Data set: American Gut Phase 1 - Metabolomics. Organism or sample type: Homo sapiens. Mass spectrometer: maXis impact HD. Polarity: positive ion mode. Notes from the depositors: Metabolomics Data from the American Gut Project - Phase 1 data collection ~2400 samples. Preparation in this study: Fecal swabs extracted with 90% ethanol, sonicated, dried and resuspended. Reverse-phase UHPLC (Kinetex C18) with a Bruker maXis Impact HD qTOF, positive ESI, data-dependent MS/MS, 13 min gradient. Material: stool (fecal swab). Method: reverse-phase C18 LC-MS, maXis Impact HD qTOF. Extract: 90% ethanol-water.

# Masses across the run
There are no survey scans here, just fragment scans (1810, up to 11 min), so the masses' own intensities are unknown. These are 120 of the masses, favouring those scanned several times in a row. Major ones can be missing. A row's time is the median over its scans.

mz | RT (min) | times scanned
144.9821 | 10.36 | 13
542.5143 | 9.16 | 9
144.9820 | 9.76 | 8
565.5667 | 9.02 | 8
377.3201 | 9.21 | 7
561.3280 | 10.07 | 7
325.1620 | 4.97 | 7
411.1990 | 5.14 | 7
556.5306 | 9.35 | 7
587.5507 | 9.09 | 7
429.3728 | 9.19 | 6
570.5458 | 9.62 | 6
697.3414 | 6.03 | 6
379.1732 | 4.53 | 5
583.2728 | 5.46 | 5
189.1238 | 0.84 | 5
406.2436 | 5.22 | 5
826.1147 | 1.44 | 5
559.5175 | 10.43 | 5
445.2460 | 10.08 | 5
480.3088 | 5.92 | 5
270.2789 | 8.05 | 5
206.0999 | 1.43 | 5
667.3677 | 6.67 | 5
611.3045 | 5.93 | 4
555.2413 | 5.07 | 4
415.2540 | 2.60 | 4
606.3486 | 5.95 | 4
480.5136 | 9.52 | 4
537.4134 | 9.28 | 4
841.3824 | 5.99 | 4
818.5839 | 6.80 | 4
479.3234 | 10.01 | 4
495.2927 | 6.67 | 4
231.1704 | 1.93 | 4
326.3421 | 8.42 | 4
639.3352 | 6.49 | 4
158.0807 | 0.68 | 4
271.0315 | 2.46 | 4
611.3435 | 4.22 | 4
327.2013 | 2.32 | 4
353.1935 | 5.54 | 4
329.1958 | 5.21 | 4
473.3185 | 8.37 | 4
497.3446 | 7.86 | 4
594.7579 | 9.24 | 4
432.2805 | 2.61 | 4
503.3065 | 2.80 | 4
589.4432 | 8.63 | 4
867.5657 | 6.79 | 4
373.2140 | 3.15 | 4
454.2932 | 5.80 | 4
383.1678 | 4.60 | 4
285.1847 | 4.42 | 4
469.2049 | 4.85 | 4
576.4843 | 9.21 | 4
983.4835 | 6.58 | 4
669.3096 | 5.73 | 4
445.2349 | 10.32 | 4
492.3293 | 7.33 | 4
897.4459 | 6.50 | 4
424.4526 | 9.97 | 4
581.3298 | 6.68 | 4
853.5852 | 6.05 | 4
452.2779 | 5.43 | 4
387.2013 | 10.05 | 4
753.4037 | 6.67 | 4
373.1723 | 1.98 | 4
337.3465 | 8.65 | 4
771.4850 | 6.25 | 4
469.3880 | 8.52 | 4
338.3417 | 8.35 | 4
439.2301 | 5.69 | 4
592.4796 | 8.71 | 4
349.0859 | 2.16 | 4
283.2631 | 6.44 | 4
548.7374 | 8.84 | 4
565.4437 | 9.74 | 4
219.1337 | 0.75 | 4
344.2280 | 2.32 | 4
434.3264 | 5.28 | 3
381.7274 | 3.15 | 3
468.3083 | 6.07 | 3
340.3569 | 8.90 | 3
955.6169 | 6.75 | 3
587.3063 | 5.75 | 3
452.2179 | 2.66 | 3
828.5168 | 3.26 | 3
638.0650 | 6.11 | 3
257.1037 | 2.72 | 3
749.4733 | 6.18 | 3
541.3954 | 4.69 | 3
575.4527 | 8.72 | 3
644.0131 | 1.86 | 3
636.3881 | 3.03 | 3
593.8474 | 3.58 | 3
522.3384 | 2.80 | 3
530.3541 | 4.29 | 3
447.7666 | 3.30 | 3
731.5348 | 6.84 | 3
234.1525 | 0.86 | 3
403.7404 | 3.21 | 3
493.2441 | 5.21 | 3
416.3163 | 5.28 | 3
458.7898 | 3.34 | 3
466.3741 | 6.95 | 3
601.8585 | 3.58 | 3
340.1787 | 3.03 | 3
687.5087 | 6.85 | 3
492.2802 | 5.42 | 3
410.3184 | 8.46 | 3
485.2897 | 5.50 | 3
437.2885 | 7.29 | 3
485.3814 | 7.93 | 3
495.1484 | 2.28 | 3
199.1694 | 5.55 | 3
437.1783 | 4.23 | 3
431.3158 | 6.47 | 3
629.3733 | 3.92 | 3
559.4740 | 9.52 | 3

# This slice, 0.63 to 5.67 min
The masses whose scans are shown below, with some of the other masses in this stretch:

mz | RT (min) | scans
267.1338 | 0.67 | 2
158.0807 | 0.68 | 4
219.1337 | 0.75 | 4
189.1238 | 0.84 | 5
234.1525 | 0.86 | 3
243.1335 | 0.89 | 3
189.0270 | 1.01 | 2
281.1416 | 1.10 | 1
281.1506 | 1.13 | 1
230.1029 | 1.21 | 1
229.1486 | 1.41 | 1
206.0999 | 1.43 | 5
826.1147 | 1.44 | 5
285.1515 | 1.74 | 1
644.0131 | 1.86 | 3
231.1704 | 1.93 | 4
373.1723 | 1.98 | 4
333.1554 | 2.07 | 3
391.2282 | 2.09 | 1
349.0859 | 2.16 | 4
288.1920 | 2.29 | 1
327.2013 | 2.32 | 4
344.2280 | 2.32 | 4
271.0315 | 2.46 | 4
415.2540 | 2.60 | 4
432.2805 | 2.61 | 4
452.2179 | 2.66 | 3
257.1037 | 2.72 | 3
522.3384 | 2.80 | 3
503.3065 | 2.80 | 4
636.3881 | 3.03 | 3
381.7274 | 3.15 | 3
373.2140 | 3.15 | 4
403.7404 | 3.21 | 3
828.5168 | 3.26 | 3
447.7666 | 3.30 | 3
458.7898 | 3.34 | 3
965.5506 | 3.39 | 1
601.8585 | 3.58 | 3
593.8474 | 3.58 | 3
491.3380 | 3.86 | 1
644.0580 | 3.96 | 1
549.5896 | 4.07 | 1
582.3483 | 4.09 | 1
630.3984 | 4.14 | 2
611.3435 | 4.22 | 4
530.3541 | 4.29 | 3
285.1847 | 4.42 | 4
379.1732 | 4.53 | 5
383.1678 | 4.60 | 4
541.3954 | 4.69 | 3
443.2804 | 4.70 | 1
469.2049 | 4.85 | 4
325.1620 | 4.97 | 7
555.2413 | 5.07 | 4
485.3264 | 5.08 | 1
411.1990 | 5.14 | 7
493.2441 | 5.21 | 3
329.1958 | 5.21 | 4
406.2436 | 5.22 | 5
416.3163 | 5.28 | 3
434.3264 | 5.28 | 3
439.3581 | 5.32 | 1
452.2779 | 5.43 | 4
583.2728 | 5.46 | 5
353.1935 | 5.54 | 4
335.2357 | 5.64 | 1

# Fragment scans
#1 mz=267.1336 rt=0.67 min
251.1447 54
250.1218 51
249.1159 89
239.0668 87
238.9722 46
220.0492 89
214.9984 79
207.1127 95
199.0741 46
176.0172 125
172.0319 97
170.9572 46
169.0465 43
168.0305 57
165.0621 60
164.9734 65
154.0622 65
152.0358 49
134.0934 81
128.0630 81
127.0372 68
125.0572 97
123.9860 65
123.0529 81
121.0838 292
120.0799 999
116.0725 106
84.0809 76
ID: Ion C13H19N2O4+, likely [M+H]+ of C13H18N2O4; structure open. (p = 0.83). Likely class: Carboxylic acids and derivatives.
Fragment ions: 84.0809: C5H10N+; 120.0799: C8H10N+; 207.1127: C11H15N2O2+ (loss of C2H4O2)

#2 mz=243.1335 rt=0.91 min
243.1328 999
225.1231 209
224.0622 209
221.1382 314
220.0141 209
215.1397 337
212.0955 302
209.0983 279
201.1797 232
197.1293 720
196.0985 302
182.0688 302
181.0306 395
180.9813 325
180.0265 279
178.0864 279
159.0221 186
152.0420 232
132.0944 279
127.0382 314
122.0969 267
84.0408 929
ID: Best ion formula, uncertain: C11H19N2O4+. A better scan would help confirm this.

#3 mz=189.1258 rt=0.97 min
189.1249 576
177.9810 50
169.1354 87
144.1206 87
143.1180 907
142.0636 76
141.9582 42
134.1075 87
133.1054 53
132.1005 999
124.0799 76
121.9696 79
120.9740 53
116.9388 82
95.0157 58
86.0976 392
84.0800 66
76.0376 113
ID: No confident match or formula.

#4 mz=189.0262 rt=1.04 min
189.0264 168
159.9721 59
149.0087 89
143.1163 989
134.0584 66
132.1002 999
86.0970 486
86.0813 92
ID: Best ion formula, uncertain: C7H6N2NaO3+. Another ion of the same compound would help confirm this. Much of the strong signal is not assigned to this ion.

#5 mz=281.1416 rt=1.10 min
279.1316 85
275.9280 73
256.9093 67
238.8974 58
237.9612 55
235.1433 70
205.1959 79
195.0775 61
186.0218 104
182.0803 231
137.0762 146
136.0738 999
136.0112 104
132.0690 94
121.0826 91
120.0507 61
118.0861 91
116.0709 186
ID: No annotation.

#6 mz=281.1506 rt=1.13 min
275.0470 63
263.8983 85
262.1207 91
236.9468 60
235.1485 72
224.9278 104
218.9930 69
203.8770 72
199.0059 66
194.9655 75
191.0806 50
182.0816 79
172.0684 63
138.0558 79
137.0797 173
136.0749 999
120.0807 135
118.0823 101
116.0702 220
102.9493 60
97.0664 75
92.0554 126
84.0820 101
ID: [M+H]+ of C14H20N2O4; a weak lead is Tyrosyl-Valine, CC(C)C(NC(=O)C(N)Cc1ccc(O)cc1)C(=O)O or something close to it. (p = 0.51). Likely class: Carboxylic acids and derivatives.
Fragment ions: 116.0702: C5H10NO2+; 120.0807: C8H10N+; 136.0749: C8H10NO+; 182.0816: C9H12NO3+ (loss of C5H9NO); 191.0806: C10H11N2O2+ (loss of C4H10O2)
Chance of each structure for C14H20N2O4 [M+H]+: Tyrosyl-Valine, CC(C)C(NC(=O)C(N)Cc1ccc(O)cc1)C(=O)O, p=0.25; Val-Tyr, CC(C)C(N)C(=O)NC(Cc1ccc(O)cc1)C(=O)O, p=0.03; not listed, p=0.72

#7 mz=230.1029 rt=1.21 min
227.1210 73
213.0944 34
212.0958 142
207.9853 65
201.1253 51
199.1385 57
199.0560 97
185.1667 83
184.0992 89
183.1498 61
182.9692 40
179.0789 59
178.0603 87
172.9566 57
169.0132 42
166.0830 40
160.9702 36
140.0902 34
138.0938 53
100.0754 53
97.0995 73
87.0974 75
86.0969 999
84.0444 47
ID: Best ion formula, uncertain: C10H16NO5+. (p = 0.79). Likely class: Carboxylic acids and derivatives.
Fragment ions: 84.0444: C4H6NO+; 86.0969: C5H12N+; 100.0754: C5H10NO+

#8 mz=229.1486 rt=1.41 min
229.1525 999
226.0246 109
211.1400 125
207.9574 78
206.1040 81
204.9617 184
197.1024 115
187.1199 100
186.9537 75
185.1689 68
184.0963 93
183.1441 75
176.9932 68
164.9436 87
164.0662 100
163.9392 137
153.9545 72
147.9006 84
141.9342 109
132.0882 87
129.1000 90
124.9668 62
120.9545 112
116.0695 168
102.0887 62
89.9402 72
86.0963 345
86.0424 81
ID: Fragments with one fitting formula: 86.0963 C5H12N+.

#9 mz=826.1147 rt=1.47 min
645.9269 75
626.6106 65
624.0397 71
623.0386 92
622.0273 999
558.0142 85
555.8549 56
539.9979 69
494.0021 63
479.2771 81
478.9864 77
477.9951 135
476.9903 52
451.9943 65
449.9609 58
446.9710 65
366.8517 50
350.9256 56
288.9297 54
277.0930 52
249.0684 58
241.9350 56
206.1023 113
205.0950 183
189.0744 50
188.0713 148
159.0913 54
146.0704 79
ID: Fragments with one fitting formula: 159.0913 C10H11N2+, 146.0704 C8H8N3+.

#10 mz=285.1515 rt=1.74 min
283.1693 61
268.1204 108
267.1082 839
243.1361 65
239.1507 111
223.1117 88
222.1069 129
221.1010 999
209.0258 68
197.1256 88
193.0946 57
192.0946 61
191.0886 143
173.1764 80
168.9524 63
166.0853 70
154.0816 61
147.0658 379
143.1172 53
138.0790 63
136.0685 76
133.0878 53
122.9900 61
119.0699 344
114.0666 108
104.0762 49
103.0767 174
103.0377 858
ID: Fragments with one fitting formula: 119.0699 C5H11O3+, 103.0377 C4H7O3+.

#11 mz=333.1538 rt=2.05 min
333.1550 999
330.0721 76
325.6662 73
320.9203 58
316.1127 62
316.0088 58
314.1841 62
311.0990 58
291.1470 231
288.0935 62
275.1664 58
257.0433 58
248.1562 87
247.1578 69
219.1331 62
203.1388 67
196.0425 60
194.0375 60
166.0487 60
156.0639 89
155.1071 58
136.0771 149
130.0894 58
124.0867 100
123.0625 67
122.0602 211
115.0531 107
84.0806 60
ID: Fragments with one fitting formula: 155.1071 C9H15O2+, 122.0602 C7H8NO+, 115.0531 C9H7+, 84.0806 C5H10N+.

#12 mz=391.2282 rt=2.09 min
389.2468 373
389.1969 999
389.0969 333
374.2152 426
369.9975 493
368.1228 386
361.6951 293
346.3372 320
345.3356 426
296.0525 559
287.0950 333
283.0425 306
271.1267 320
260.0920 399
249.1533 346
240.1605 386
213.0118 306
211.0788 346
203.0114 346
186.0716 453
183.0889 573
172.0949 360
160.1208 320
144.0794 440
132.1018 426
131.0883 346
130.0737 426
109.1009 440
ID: Fragments with one fitting formula: 132.1018 C6H14NO2+, 109.1009 C8H13+.

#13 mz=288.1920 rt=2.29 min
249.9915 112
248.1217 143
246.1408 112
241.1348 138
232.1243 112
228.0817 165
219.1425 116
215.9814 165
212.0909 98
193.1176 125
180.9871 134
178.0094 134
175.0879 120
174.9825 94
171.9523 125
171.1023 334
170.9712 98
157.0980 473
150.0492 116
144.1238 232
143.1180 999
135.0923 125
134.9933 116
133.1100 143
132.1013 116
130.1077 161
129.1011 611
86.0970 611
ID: Best ion formula, uncertain: C13H26N3O4+.

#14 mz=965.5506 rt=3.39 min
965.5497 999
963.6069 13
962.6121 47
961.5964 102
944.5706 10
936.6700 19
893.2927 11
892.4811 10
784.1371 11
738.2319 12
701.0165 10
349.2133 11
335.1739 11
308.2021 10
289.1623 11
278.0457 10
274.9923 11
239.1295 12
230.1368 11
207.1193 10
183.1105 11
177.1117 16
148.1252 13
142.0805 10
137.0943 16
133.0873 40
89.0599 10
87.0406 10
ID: Best ion formula, uncertain: C42H86NaO22+. Another ion of the same compound would help confirm this.

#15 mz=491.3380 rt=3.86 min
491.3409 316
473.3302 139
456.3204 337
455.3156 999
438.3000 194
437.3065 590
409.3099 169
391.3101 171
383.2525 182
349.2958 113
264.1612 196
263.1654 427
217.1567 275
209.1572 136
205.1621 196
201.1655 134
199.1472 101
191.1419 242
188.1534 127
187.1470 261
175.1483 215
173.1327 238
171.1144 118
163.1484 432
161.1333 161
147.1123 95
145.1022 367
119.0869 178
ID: Best ion formula, uncertain: C29H47O6+. (p = 0.85).
Fragment ions: 163.1484: C12H19+; 173.1327: C13H17+; 175.1483: C13H19+; 187.1470: C14H19+; 191.1419: C13H19O+; 199.1472: C15H19+; 349.2958: C19H41O5+; 409.3099: C28H41O2+; 437.3065: C29H41O3+ (loss of 3 H2O); 455.3156: C29H43O4+ (loss of 2 H2O); 491.3409: C29H47O6+ precursor

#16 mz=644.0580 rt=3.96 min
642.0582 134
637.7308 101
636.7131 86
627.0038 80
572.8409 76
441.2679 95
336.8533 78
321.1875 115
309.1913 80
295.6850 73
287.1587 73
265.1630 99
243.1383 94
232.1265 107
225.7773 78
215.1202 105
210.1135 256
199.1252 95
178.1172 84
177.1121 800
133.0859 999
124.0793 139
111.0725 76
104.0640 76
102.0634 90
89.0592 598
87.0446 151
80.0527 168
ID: Fragments with one fitting formula: 89.0592 C4H9O2+, 87.0446 C4H7O2+.

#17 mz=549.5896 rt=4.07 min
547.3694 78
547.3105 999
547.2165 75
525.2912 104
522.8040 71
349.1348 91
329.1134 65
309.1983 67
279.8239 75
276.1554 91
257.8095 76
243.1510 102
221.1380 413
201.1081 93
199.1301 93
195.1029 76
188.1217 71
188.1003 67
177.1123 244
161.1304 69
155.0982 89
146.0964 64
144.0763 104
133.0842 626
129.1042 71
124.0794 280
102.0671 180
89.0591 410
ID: Fragments with one fitting formula: 146.0964 C10H12N+, 89.0591 C4H9O2+.

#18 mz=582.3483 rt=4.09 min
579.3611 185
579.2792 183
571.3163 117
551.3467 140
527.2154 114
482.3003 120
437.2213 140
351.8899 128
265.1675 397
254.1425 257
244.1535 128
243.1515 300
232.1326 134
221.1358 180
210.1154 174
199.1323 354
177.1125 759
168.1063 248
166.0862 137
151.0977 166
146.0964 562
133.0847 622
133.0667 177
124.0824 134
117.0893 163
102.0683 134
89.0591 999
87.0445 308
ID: Fragments with one fitting formula: 146.0964 C10H12N+, 89.0591 C4H9O2+, 87.0445 C4H7O2+.

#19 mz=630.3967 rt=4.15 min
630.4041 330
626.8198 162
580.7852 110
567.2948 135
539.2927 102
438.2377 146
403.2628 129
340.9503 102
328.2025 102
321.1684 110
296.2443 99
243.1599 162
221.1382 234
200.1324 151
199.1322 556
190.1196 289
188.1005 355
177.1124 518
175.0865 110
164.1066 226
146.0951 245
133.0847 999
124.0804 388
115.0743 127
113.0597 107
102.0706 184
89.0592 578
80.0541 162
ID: Fragments with one fitting formula: 113.0597 C6H9O2+, 89.0592 C4H9O2+.

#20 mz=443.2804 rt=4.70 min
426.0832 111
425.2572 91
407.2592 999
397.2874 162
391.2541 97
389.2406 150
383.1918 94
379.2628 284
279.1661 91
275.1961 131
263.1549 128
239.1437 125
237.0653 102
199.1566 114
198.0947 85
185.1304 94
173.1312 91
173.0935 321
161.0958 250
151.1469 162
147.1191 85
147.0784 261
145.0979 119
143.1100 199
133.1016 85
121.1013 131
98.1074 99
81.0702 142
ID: Best ion formula, uncertain: C27H39O5+. (p = 0.59).
Fragment ions: 81.0702: C6H9+; 121.1013: C9H13+; 151.1469: C11H19+; 161.0958: C11H13O+; 173.1312: C13H17+; 239.1437: C17H19O+; 379.2628: C26H35O2+ (loss of CH2O2 + H2O); 407.2592: C27H35O3+ (loss of 2 H2O)

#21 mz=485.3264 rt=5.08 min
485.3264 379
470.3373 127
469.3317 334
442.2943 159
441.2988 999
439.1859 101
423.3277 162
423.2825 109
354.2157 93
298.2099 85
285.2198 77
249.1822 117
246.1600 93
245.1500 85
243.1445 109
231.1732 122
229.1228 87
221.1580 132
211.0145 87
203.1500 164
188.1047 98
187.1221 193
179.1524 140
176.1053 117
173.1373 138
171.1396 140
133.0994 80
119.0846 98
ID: Best ion formula, uncertain: C30H45O5+. A better scan would help confirm this.

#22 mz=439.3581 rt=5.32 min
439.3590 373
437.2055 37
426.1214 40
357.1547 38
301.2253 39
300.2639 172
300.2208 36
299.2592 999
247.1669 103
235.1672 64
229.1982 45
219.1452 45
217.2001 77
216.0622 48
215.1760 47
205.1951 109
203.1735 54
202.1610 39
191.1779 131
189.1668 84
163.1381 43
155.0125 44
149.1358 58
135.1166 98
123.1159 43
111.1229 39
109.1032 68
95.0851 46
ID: Ion formula C30H47O2+; adduct and structure open. A better scan would help confirm this. Much of the strong signal is not assigned to this ion.

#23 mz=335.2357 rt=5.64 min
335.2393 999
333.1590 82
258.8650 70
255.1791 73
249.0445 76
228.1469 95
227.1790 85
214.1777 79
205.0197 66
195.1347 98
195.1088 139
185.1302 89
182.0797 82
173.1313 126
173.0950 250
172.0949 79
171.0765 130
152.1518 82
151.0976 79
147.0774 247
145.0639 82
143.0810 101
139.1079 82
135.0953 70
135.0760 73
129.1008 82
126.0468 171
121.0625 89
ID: Fragments with one fitting formula: 173.1313 C13H17+.

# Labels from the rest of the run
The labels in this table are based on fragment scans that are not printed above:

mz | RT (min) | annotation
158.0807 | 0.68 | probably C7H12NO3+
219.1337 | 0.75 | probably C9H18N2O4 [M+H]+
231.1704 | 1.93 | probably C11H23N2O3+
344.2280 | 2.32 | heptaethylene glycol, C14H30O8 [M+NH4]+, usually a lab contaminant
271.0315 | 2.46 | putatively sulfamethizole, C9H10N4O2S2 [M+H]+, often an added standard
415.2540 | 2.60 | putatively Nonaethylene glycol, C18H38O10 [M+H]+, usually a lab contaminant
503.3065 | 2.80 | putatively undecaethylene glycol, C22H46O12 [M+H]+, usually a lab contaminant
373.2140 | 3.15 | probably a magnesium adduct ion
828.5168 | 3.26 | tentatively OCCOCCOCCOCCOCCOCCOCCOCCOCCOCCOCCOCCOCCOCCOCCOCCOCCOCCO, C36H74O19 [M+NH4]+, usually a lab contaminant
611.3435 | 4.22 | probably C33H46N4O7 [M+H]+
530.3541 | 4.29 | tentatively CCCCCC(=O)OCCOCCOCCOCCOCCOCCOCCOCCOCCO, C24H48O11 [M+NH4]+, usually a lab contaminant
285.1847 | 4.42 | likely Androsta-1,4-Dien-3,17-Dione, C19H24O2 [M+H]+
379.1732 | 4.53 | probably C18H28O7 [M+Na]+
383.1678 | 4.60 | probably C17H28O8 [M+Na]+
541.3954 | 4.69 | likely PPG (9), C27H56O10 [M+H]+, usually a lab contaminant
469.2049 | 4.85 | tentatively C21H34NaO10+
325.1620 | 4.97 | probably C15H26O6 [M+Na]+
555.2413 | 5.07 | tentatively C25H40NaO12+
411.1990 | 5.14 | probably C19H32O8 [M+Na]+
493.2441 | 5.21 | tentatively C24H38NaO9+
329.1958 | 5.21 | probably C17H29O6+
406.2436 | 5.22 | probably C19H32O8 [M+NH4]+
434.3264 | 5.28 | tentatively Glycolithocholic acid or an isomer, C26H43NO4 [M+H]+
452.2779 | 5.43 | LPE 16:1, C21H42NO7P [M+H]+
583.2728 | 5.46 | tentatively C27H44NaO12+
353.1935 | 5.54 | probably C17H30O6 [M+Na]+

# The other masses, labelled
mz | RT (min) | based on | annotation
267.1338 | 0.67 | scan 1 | probably C13H18N2O4 [M+H]+
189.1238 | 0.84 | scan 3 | unknown
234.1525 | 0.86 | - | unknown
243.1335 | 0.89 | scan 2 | tentatively C11H19N2O4+
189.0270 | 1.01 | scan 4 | tentatively C7H6N2NaO3+ (the spectrum may be mixed)
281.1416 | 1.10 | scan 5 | unknown
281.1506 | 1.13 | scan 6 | tentatively Tyrosyl-Valine or an isomer, C14H20N2O4 [M+H]+
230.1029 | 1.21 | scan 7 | tentatively C10H16NO5+
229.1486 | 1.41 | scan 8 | unknown
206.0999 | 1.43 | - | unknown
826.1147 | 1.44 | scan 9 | unknown
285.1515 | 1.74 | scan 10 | unknown
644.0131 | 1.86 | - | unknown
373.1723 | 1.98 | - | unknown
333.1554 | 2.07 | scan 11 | unknown
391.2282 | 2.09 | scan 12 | unknown
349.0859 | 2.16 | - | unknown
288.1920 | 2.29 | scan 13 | tentatively C13H26N3O4+
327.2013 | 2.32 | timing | probably [M+H]+ of the molecule that gives 344.2280 (heptaethylene glycol), usually a lab contaminant
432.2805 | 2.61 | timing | probably [M+NH4]+ of the molecule that gives 415.2540 (putatively Nonaethylene glycol), usually a lab contaminant
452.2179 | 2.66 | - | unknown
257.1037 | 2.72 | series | probably a PEG-type polymer or detergent, in a series 44.026 Da apart in neutral mass
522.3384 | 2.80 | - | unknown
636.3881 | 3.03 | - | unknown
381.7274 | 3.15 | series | probably a PEG-type polymer or detergent, in a series 44.026 Da apart in neutral mass
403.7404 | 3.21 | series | probably a PEG-type polymer or detergent, in a series 44.026 Da apart in neutral mass
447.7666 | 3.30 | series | probably a PEG-type polymer or detergent, in a series 44.026 Da apart in neutral mass
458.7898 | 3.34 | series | probably a PEG-type polymer or detergent, in a series 44.026 Da apart in neutral mass
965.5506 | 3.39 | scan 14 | tentatively C42H86NaO22+
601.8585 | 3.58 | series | probably a PEG-type polymer or detergent, in a series 44.026 Da apart in neutral mass
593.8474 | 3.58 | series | probably a PEG-type polymer or detergent, in a series 44.026 Da apart in neutral mass
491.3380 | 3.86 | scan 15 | tentatively C29H47O6+
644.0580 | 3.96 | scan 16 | unknown
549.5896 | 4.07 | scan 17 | unknown
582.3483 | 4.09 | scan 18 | unknown
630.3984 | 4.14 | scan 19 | unknown
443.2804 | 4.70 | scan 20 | tentatively C27H39O5+
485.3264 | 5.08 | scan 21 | tentatively C30H45O5+
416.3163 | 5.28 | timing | probably [M+H-H2O]+ of the molecule that gives 434.3264 (tentatively Glycolithocholic acid or an isomer)
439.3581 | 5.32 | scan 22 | probably C30H47O2+ (the spectrum may be mixed)
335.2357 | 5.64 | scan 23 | unknown

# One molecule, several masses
- At 2.32 min, 2 masses probably come from one molecule, heptaethylene glycol (C14H30O8), usually a lab contaminant: 344.2280 [M+NH4]+ and 327.2013 [M+H]+.
- At 2.60 min, 2 masses probably come from one molecule, putatively Nonaethylene glycol (C18H38O10), usually a lab contaminant: 415.2540 [M+H]+ and 432.2805 [M+NH4]+.
- At 5.28 min, 2 masses probably come from one molecule, tentatively Glycolithocholic acid or an isomer (C26H43NO4): 434.3264 [M+H]+ and 416.3163 [M+H-H2O]+.